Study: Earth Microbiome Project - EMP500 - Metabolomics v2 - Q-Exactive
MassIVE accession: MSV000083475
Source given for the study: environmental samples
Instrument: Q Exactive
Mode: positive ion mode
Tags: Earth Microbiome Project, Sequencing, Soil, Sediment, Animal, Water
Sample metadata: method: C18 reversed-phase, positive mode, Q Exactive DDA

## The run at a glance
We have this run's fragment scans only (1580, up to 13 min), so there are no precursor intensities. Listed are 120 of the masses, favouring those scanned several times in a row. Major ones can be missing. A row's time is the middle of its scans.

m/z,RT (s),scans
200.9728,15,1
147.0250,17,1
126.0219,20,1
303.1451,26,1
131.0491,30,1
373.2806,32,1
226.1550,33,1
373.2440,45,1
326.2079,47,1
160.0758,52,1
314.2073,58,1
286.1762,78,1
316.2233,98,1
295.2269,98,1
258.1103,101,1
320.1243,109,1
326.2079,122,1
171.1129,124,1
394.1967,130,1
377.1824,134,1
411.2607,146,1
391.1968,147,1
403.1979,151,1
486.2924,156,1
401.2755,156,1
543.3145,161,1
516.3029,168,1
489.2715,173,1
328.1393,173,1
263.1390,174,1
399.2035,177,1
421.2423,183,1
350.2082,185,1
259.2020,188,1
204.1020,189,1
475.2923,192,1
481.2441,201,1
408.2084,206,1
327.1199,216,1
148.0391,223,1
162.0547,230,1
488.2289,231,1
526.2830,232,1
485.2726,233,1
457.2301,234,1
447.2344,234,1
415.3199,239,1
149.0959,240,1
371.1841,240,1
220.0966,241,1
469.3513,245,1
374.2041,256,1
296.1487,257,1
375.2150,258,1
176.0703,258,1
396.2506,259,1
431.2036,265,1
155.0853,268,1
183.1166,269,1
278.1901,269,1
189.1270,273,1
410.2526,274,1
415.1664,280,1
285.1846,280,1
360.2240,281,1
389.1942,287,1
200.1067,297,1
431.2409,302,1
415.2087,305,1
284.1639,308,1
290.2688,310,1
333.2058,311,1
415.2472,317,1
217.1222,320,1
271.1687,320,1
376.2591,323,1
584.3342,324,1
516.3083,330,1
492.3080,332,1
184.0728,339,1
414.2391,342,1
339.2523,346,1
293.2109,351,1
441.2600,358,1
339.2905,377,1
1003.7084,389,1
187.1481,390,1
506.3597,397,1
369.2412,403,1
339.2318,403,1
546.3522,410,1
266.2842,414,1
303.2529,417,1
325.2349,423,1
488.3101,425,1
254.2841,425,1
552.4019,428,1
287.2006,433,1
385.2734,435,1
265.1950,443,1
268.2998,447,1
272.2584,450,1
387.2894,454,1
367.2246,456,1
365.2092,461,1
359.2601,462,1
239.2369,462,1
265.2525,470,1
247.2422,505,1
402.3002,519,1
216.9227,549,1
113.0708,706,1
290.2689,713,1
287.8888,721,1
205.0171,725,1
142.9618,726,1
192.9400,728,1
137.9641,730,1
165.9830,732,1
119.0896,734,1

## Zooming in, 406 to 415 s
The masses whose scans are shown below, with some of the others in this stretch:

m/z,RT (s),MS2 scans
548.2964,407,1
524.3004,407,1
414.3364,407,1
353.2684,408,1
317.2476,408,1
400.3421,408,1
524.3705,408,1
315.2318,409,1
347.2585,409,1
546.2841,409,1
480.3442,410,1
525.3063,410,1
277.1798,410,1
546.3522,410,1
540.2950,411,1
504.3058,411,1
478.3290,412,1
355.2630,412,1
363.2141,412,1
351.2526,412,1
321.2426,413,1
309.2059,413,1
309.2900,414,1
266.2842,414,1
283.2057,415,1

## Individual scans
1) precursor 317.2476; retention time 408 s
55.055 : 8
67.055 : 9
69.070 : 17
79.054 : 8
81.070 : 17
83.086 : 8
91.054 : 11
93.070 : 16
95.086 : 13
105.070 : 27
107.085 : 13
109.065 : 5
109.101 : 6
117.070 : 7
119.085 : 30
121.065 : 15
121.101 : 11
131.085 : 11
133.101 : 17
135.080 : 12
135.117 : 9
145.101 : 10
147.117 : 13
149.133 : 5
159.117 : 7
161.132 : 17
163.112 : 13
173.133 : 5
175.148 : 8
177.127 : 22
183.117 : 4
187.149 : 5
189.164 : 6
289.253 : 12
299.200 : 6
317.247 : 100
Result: The ion is C21H33O2+.
Peak formulas, by exact mass:
- 317.247 C21H33O2+ (precursor)
- 289.253 C20H33O+
- 189.164 C14H21+
- 187.149 C14H19+
- 177.127 C12H17O+
- 175.148 C13H19+
- 173.133 C13H17+
- 163.112 C11H15O+
- 161.132 C12H17+
- 159.117 C12H15+
- 149.133 C11H17+
- 147.117 C11H15+
- 145.101 C11H13+
- 135.117 C10H15+
- 135.080 C9H11O+
- 133.101 C10H13+
- 131.085 C10H11+
- 121.101 C9H13+
- 121.065 C8H9O+
- 119.085 C9H11+
- 117.070 C9H9+
- 109.101 C8H13+
- 109.065 C7H9O+
- 107.085 C8H11+
- 105.070 C8H9+
- 95.086 C7H11+
- 93.070 C7H9+
- 91.054 C7H7+
- 83.086 C6H11+
- 81.070 C6H9+
- 79.054 C6H7+
- 69.070 C5H9+
- 67.055 C5H7+
- 55.055 C4H7+

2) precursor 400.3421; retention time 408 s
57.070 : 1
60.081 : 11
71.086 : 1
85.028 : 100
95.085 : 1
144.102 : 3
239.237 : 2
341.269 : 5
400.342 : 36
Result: The ion is C23H46NO4+. Class: Fatty Acyls.
Peak formulas, by exact mass:
- 400.342 C23H46NO4+ (precursor)
- 341.269 C20H37O4+
- 85.028 C4H5O2+
- 60.081 C3H10N+

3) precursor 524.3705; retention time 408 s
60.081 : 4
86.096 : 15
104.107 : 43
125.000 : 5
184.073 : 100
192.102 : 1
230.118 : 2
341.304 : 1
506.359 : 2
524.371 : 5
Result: Level 3: LPC 18:0 | C26H54NO7P | [M+H]+.
Peak formulas, by exact mass:
- 524.371 C26H55NO7P+ (precursor)
- 184.073 C5H15NO4P+
- 125.000 C2H6O4P+
- 104.107 C5H14NO+
- 86.096 C5H12N+

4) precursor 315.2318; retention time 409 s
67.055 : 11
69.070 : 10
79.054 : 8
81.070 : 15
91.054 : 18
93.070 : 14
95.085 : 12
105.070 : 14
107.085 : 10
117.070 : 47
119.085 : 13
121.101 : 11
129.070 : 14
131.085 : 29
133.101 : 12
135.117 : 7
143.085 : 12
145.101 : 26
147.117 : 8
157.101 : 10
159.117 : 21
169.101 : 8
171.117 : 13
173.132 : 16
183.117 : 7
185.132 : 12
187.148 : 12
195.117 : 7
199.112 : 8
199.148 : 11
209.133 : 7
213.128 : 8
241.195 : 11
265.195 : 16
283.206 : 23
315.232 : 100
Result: The ion is C21H31O2+.
Peak formulas, by exact mass:
- 315.232 C21H31O2+ (precursor)
- 283.206 C20H27O+
- 265.195 C20H25+
- 241.195 C18H25+
- 213.128 C15H17O+
- 199.148 C15H19+
- 199.112 C14H15O+
- 187.148 C14H19+
- 185.132 C14H17+
- 183.117 C14H15+
- 173.132 C13H17+
- 171.117 C13H15+
- 169.101 C13H13+
- 159.117 C12H15+
- 157.101 C12H13+
- 147.117 C11H15+
- 145.101 C11H13+
- 143.085 C11H11+
- 135.117 C10H15+
- 133.101 C10H13+
- 131.085 C10H11+
- 129.070 C10H9+
- 121.101 C9H13+
- 119.085 C9H11+
- 117.070 C9H9+
- 107.085 C8H11+
- 105.070 C8H9+
- 95.085 C7H11+
- 93.070 C7H9+
- 91.054 C7H7+
- 81.070 C6H9+
- 79.054 C6H7+
- 69.070 C5H9+
- 67.055 C5H7+

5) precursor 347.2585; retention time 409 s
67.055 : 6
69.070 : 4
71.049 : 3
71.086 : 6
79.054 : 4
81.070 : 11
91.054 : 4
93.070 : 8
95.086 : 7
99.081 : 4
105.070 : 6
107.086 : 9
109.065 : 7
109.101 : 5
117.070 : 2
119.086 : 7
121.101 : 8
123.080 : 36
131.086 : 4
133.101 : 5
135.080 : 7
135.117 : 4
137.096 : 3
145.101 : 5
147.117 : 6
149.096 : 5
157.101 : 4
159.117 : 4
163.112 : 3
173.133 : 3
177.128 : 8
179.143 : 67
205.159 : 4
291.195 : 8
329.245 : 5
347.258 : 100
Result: The ion is C22H35O3+.
Peak formulas, by exact mass:
- 347.258 C22H35O3+ (precursor)
- 291.195 C18H27O3+
- 205.159 C14H21O+
- 179.143 C12H19O+
- 177.128 C12H17O+
- 173.133 C13H17+
- 163.112 C11H15O+
- 159.117 C12H15+
- 157.101 C12H13+
- 149.096 C10H13O+
- 147.117 C11H15+
- 145.101 C11H13+
- 137.096 C9H13O+
- 135.117 C10H15+
- 135.080 C9H11O+
- 133.101 C10H13+
- 131.086 C10H11+
- 123.080 C8H11O+
- 121.101 C9H13+
- 119.086 C9H11+
- 109.101 C8H13+
- 109.065 C7H9O+
- 107.086 C8H11+
- 105.070 C8H9+
- 99.081 C6H11O+
- 95.086 C7H11+
- 93.070 C7H9+
- 91.054 C7H7+
- 81.070 C6H9+
- 79.054 C6H7+
- 71.086 C5H11+
- 69.070 C5H9+
- 67.055 C5H7+

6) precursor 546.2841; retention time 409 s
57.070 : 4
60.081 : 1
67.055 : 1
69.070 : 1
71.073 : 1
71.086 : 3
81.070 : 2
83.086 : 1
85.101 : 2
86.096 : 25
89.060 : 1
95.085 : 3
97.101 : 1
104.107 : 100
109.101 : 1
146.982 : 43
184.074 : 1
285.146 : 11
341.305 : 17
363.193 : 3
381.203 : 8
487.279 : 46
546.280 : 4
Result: Tentative composition C26H45NO9P+. The call may need more than this one scan.
Peak formulas, by exact mass:
- 546.280 C26H45NO9P+ (precursor)
- 381.203 C17H34O7P+
- 341.305 C21H41O3+
- 285.146 C11H26O6P+
- 104.107 C5H14NO+
- 86.096 C5H12N+

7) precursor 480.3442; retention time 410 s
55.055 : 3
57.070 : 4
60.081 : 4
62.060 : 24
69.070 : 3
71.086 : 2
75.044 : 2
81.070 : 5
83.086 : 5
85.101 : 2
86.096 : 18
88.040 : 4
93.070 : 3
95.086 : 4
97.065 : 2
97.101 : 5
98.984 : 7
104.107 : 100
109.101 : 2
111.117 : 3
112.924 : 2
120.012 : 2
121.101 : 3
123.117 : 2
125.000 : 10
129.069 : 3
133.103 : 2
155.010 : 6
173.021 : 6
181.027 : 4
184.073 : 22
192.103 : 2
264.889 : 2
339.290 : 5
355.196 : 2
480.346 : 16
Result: C24H51NO6P+; most likely C24H50NO6P as [M+H]+. No structure assigned. Class: Glycerophospholipids.
Peak formulas, by exact mass:
- 480.346 C24H51NO6P+ (precursor)
- 339.290 C21H39O3+
- 184.073 C5H15NO4P+
- 181.027 C5H10O5P+
- 173.021 C3H10O6P+
- 155.010 C3H8O5P+
- 125.000 C2H6O4P+
- 104.107 C5H14NO+
- 98.984 H4O4P+
- 97.101 C7H13+
- 95.086 C7H11+
- 88.040 C3H6NO2+
- 86.096 C5H12N+
- 83.086 C6H11+
- 81.070 C6H9+
- 62.060 C2H8NO+
- 60.081 C3H10N+

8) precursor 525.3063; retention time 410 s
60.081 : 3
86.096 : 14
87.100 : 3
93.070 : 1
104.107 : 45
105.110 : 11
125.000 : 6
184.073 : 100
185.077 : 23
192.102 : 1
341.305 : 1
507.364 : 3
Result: By mass alone: 104.107 C5H14NO+, 86.096 C5H12N+. Possible markers: 104.107 (choline). No formula scored well. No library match.

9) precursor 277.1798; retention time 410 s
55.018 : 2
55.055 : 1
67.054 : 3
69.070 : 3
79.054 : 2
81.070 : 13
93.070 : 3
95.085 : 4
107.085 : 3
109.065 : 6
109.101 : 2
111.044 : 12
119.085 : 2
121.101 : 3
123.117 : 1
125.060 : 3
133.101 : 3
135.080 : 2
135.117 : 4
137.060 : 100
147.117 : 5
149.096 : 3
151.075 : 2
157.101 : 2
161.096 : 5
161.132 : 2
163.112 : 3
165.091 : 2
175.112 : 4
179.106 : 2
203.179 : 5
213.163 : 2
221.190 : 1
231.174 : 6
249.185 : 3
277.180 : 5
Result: The ion is C17H25O3+.
Peak formulas, by exact mass:
- 277.180 C17H25O3+ (precursor)
- 231.174 C16H23O+
- 203.179 C15H23+
- 175.112 C12H15O+
- 161.096 C11H13O+
- 147.117 C11H15+
- 137.060 C8H9O2+
- 135.117 C10H15+
- 111.044 C6H7O2+
- 109.065 C7H9O+
- 95.085 C7H11+
- 81.070 C6H9+

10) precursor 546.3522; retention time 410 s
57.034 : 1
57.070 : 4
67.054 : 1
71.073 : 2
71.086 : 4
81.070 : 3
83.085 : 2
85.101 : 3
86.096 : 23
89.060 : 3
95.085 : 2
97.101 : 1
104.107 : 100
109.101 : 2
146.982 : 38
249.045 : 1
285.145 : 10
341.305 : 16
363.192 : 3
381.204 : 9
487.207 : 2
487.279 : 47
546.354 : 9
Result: Appears at about the same time as scan 3, and the two masses fit one molecule, C26H54NO7P, as [M+H]+ there and [M+Na]+ here. The ion is then C26H54NNaO7P+.
Peak formulas, by exact mass:
- 546.354 C26H54NNaO7P+ (precursor)
- 487.279 C23H45NaO7P+
- 381.204 C17H34O7P+
- 341.305 C21H41O3+
- 146.982 C2H5NaO4P+
- 104.107 C5H14NO+
- 86.096 C5H12N+
- 71.086 C5H11+
- 57.070 C4H9+

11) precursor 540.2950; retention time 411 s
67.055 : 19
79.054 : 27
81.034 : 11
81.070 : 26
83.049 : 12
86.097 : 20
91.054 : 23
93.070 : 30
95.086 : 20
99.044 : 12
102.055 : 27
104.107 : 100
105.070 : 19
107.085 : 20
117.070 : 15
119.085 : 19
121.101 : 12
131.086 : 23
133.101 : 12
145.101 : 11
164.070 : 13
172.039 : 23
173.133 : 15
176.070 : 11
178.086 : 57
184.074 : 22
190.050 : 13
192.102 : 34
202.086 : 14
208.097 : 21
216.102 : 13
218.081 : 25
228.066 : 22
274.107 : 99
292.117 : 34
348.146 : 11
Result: Tentative composition C31H42NO7+.
Peak formulas, by exact mass:
- 292.117 C15H18NO5+
- 274.107 C15H16NO4+
- 228.066 C13H10NO3+
- 218.081 C12H12NO3+
- 216.102 C13H14NO2+
- 208.097 C11H14NO3+
- 202.086 C12H12NO2+
- 192.102 C11H14NO2+
- 190.050 C10H8NO3+
- 178.086 C10H12NO2+
- 176.070 C10H10NO2+
- 173.133 C13H17+
- 172.039 C10H6NO2+
- 164.070 C9H10NO2+
- 145.101 C11H13+
- 133.101 C10H13+
- 131.086 C10H11+
- 121.101 C9H13+
- 119.085 C9H11+
- 117.070 C9H9+
- 107.085 C8H11+
- 105.070 C8H9+
- 104.107 C5H14NO+
- 102.055 C4H8NO2+
- 99.044 C5H7O2+
- 95.086 C7H11+
- 93.070 C7H9+
- 91.054 C7H7+
- 86.097 C5H12N+
- 83.049 C5H7O+
- 81.070 C6H9+
- 81.034 C5H5O+
- 79.054 C6H7+
- 67.055 C5H7+

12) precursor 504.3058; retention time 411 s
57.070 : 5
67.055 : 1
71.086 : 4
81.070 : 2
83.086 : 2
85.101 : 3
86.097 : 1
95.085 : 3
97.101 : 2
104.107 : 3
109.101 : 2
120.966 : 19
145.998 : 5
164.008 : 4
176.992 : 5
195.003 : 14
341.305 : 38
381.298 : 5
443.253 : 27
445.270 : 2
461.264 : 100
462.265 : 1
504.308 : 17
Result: Lipid LPE 18:0 (C23H48NO7P, [M+Na]+), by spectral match. Compound class: lysophosphatidylethanolamine.
Peak formulas, by exact mass:
- 504.308 C23H48NNaO7P+ (precursor)
- 461.264 C21H43NaO7P+
- 443.253 C21H41NaO6P+
- 381.298 C21H42NaO4+
- 341.305 C21H41O3+
- 195.003 C3H9NaO6P+
- 176.992 C3H7NaO5P+
- 164.008 C2H8NNaO4P+
- 145.998 C2H6NNaO3P+

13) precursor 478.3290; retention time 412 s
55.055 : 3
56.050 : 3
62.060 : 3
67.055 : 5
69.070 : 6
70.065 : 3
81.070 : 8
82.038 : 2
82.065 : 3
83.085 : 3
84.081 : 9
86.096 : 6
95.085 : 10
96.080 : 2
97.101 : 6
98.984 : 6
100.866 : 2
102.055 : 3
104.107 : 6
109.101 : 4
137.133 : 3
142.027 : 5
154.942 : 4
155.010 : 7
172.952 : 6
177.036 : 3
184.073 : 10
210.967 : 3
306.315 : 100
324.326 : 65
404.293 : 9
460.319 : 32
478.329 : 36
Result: Probably LPE O-19:2, C24H48NO6P, as [M+H]+.
Peak formulas, by exact mass:
- 478.329 C24H49NO6P+ (precursor)
- 460.319 C24H47NO5P+
- 404.293 C21H43NO4P+
- 324.326 C21H42NO+
- 306.315 C21H40N+
- 184.073 C5H15NO4P+
- 155.010 C3H8O5P+
- 142.027 C2H9NO4P+
- 104.107 C5H14NO+
- 98.984 H4O4P+
- 97.101 C7H13+
- 95.085 C7H11+
- 86.096 C5H12N+
- 84.081 C5H10N+
- 81.070 C6H9+
- 69.070 C5H9+
- 67.055 C5H7+

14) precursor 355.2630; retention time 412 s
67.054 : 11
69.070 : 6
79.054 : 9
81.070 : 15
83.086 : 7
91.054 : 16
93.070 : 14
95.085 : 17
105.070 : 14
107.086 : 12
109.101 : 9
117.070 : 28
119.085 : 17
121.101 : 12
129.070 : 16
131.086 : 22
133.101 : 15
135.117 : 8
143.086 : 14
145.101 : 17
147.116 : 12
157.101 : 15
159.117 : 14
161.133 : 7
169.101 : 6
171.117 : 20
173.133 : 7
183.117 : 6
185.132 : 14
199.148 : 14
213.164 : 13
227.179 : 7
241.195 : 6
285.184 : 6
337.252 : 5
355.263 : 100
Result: The ion is C24H35O2+.
Peak formulas, by exact mass:
- 355.263 C24H35O2+ (precursor)
- 337.252 C24H33O+
- 285.184 C19H25O2+
- 241.195 C18H25+
- 227.179 C17H23+
- 213.164 C16H21+
- 199.148 C15H19+
- 185.132 C14H17+
- 183.117 C14H15+
- 173.133 C13H17+
- 171.117 C13H15+
- 169.101 C13H13+
- 161.133 C12H17+
- 159.117 C12H15+
- 157.101 C12H13+
- 147.116 C11H15+
- 145.101 C11H13+
- 143.086 C11H11+
- 135.117 C10H15+
- 133.101 C10H13+
- 131.086 C10H11+
- 129.070 C10H9+
- 121.101 C9H13+
- 119.085 C9H11+
- 117.070 C9H9+
- 109.101 C8H13+
- 107.086 C8H11+
- 105.070 C8H9+
- 95.085 C7H11+
- 93.070 C7H9+
- 91.054 C7H7+
- 83.086 C6H11+
- 81.070 C6H9+
- 79.054 C6H7+
- 69.070 C5H9+
- 67.054 C5H7+

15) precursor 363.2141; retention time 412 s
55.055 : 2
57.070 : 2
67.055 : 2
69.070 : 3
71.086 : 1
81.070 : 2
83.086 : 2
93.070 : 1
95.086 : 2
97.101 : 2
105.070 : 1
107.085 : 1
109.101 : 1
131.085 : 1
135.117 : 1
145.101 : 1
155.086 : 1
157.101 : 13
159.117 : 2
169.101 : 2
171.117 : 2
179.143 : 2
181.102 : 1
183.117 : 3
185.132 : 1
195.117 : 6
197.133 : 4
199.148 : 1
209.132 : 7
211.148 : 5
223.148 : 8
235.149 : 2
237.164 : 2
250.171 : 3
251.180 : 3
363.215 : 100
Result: C19H32NaO5+; most likely C19H32O5 as [M+Na]+. No structure assigned. This ion alone may not settle the call.
Peak formulas, by exact mass:
- 363.215 C19H32NaO5+ (precursor)
- 237.164 C18H21+
- 235.149 C18H19+
- 223.148 C17H19+
- 211.148 C16H19+
- 209.132 C16H17+
- 199.148 C15H19+
- 197.133 C15H17+
- 195.117 C15H15+
- 185.132 C14H17+
- 183.117 C14H15+
- 181.102 C14H13+
- 179.143 C12H19O+
- 171.117 C13H15+
- 169.101 C13H13+
- 159.117 C12H15+
- 157.101 C12H13+
- 155.086 C12H11+
- 145.101 C11H13+
- 135.117 C10H15+
- 131.085 C10H11+
- 109.101 C8H13+
- 107.085 C8H11+
- 105.070 C8H9+
- 97.101 C7H13+
- 95.086 C7H11+
- 93.070 C7H9+
- 83.086 C6H11+
- 81.070 C6H9+
- 71.086 C5H11+
- 69.070 C5H9+
- 67.055 C5H7+
- 57.070 C4H9+
- 55.055 C4H7+

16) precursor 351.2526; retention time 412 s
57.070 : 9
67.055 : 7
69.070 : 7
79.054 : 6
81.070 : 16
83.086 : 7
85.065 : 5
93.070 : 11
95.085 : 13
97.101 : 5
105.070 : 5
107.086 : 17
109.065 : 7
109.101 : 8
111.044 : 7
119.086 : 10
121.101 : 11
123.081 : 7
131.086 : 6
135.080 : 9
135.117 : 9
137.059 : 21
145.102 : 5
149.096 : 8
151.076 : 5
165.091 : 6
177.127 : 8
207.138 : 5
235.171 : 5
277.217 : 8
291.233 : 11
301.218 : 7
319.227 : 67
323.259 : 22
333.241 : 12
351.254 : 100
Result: The ion is C21H35O4+.
Peak formulas, by exact mass:
- 351.254 C21H35O4+ (precursor)
- 333.241 C21H33O3+
- 323.259 C20H35O3+
- 319.227 C20H31O3+
- 291.233 C19H31O2+
- 277.217 C18H29O2+
- 207.138 C13H19O2+
- 177.127 C12H17O+
- 165.091 C10H13O2+
- 151.076 C9H11O2+
- 149.096 C10H13O+
- 145.102 C11H13+
- 137.059 C8H9O2+
- 135.117 C10H15+
- 135.080 C9H11O+
- 131.086 C10H11+
- 123.081 C8H11O+
- 121.101 C9H13+
- 119.086 C9H11+
- 111.044 C6H7O2+
- 109.101 C8H13+
- 109.065 C7H9O+
- 107.086 C8H11+
- 105.070 C8H9+
- 97.101 C7H13+
- 95.085 C7H11+
- 93.070 C7H9+
- 85.065 C5H9O+
- 83.086 C6H11+
- 81.070 C6H9+
- 79.054 C6H7+
- 69.070 C5H9+
- 67.055 C5H7+
- 57.070 C4H9+

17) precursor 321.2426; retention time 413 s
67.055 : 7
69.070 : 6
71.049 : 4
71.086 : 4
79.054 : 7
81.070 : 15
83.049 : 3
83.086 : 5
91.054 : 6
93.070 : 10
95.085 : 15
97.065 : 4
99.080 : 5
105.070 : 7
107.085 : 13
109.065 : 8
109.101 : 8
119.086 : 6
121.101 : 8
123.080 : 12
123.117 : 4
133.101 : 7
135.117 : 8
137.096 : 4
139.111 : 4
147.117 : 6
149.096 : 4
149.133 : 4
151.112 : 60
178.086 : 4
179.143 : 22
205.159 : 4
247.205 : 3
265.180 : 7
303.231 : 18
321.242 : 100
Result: The ion is C20H33O3+.
Peak formulas, by exact mass:
- 321.242 C20H33O3+ (precursor)
- 303.231 C20H31O2+
- 265.180 C16H25O3+
- 247.205 C17H27O+
- 205.159 C14H21O+
- 179.143 C12H19O+
- 151.112 C10H15O+
- 149.133 C11H17+
- 149.096 C10H13O+
- 147.117 C11H15+
- 139.111 C9H15O+
- 137.096 C9H13O+
- 135.117 C10H15+
- 133.101 C10H13+
- 123.117 C9H15+
- 123.080 C8H11O+
- 121.101 C9H13+
- 119.086 C9H11+
- 109.101 C8H13+
- 109.065 C7H9O+
- 107.085 C8H11+
- 105.070 C8H9+
- 99.080 C6H11O+
- 97.065 C6H9O+
- 95.085 C7H11+
- 93.070 C7H9+
- 91.054 C7H7+
- 83.086 C6H11+
- 83.049 C5H7O+
- 81.070 C6H9+
- 79.054 C6H7+
- 71.086 C5H11+
- 71.049 C4H7O+
- 69.070 C5H9+
- 67.055 C5H7+

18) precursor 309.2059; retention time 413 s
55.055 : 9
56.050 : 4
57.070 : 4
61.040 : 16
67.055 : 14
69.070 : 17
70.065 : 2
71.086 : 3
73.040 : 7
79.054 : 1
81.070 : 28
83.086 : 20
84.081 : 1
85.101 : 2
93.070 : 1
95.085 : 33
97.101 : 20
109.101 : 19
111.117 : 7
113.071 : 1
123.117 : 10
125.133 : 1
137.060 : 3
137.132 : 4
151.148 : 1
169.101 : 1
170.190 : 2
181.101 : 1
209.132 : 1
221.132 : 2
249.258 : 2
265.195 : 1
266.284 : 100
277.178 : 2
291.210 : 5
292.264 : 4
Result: Tentative composition C18H29O4+.
Possible structures for C18H28O4 [M+H]+ (probability):
- 0.32 4-hydroxy-6-(4-methyl-2-oxododecyl)pyran-2-one, CCCCCCCCC(C)CC(=O)Cc1cc(O)cc(=O)o1
- 0.05 4-hydroxy-6-(2-oxotridecyl)pyran-2-one, CCCCCCCCCCCC(=O)Cc1cc(O)cc(=O)o1
- 0.63 other
Peak formulas, by exact mass:
- 137.132 C10H17+
- 123.117 C9H15+
- 111.117 C8H15+
- 109.101 C8H13+
- 97.101 C7H13+
- 95.085 C7H11+
- 83.086 C6H11+
- 81.070 C6H9+
- 69.070 C5H9+
- 67.055 C5H7+
- 57.070 C4H9+
- 55.055 C4H7+

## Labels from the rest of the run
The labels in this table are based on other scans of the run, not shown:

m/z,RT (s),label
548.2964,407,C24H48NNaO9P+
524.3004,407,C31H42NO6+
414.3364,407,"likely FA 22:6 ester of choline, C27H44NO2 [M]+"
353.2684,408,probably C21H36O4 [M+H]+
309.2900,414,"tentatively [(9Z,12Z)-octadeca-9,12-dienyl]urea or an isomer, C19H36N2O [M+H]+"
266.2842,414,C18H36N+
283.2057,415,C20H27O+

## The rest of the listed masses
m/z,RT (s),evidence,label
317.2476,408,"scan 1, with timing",probably [M+H-2H2O]+ of the molecule that gives 353.2684 (C21H36O4)
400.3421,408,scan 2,C23H46NO4+
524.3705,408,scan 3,"LPC 18:0, C26H54NO7P [M+H]+"
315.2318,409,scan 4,C21H31O2+
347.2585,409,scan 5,C22H35O3+
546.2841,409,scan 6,tentatively C26H45NO9P+
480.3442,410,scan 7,probably C24H50NO6P [M+H]+
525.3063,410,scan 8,unknown
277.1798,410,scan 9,C17H25O3+
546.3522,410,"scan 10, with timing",probably [M+Na]+ of the molecule that gives 524.3705 (LPC 18:0)
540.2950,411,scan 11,tentatively C31H42NO7+
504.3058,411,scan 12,"putatively LPE 18:0, C23H48NO7P [M+Na]+"
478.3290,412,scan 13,"likely LPE O-19:2, C24H48NO6P [M+H]+"
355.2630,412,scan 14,C24H35O2+
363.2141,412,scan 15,probably C19H32O5 [M+Na]+
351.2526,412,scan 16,C21H35O4+
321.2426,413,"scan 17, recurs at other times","C20H33O3+ (perhaps background, or a peak's tail)"
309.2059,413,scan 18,tentatively C18H29O4+

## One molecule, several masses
- At 408 s, 2 masses probably come from one molecule, C21H36O4: 353.2684 [M+H]+ and 317.2476 [M+H-2H2O]+.
- At 408 s, 2 masses probably come from one molecule, LPC 18:0 (C26H54NO7P): 524.3705 [M+H]+ and 546.3522 [M+Na]+.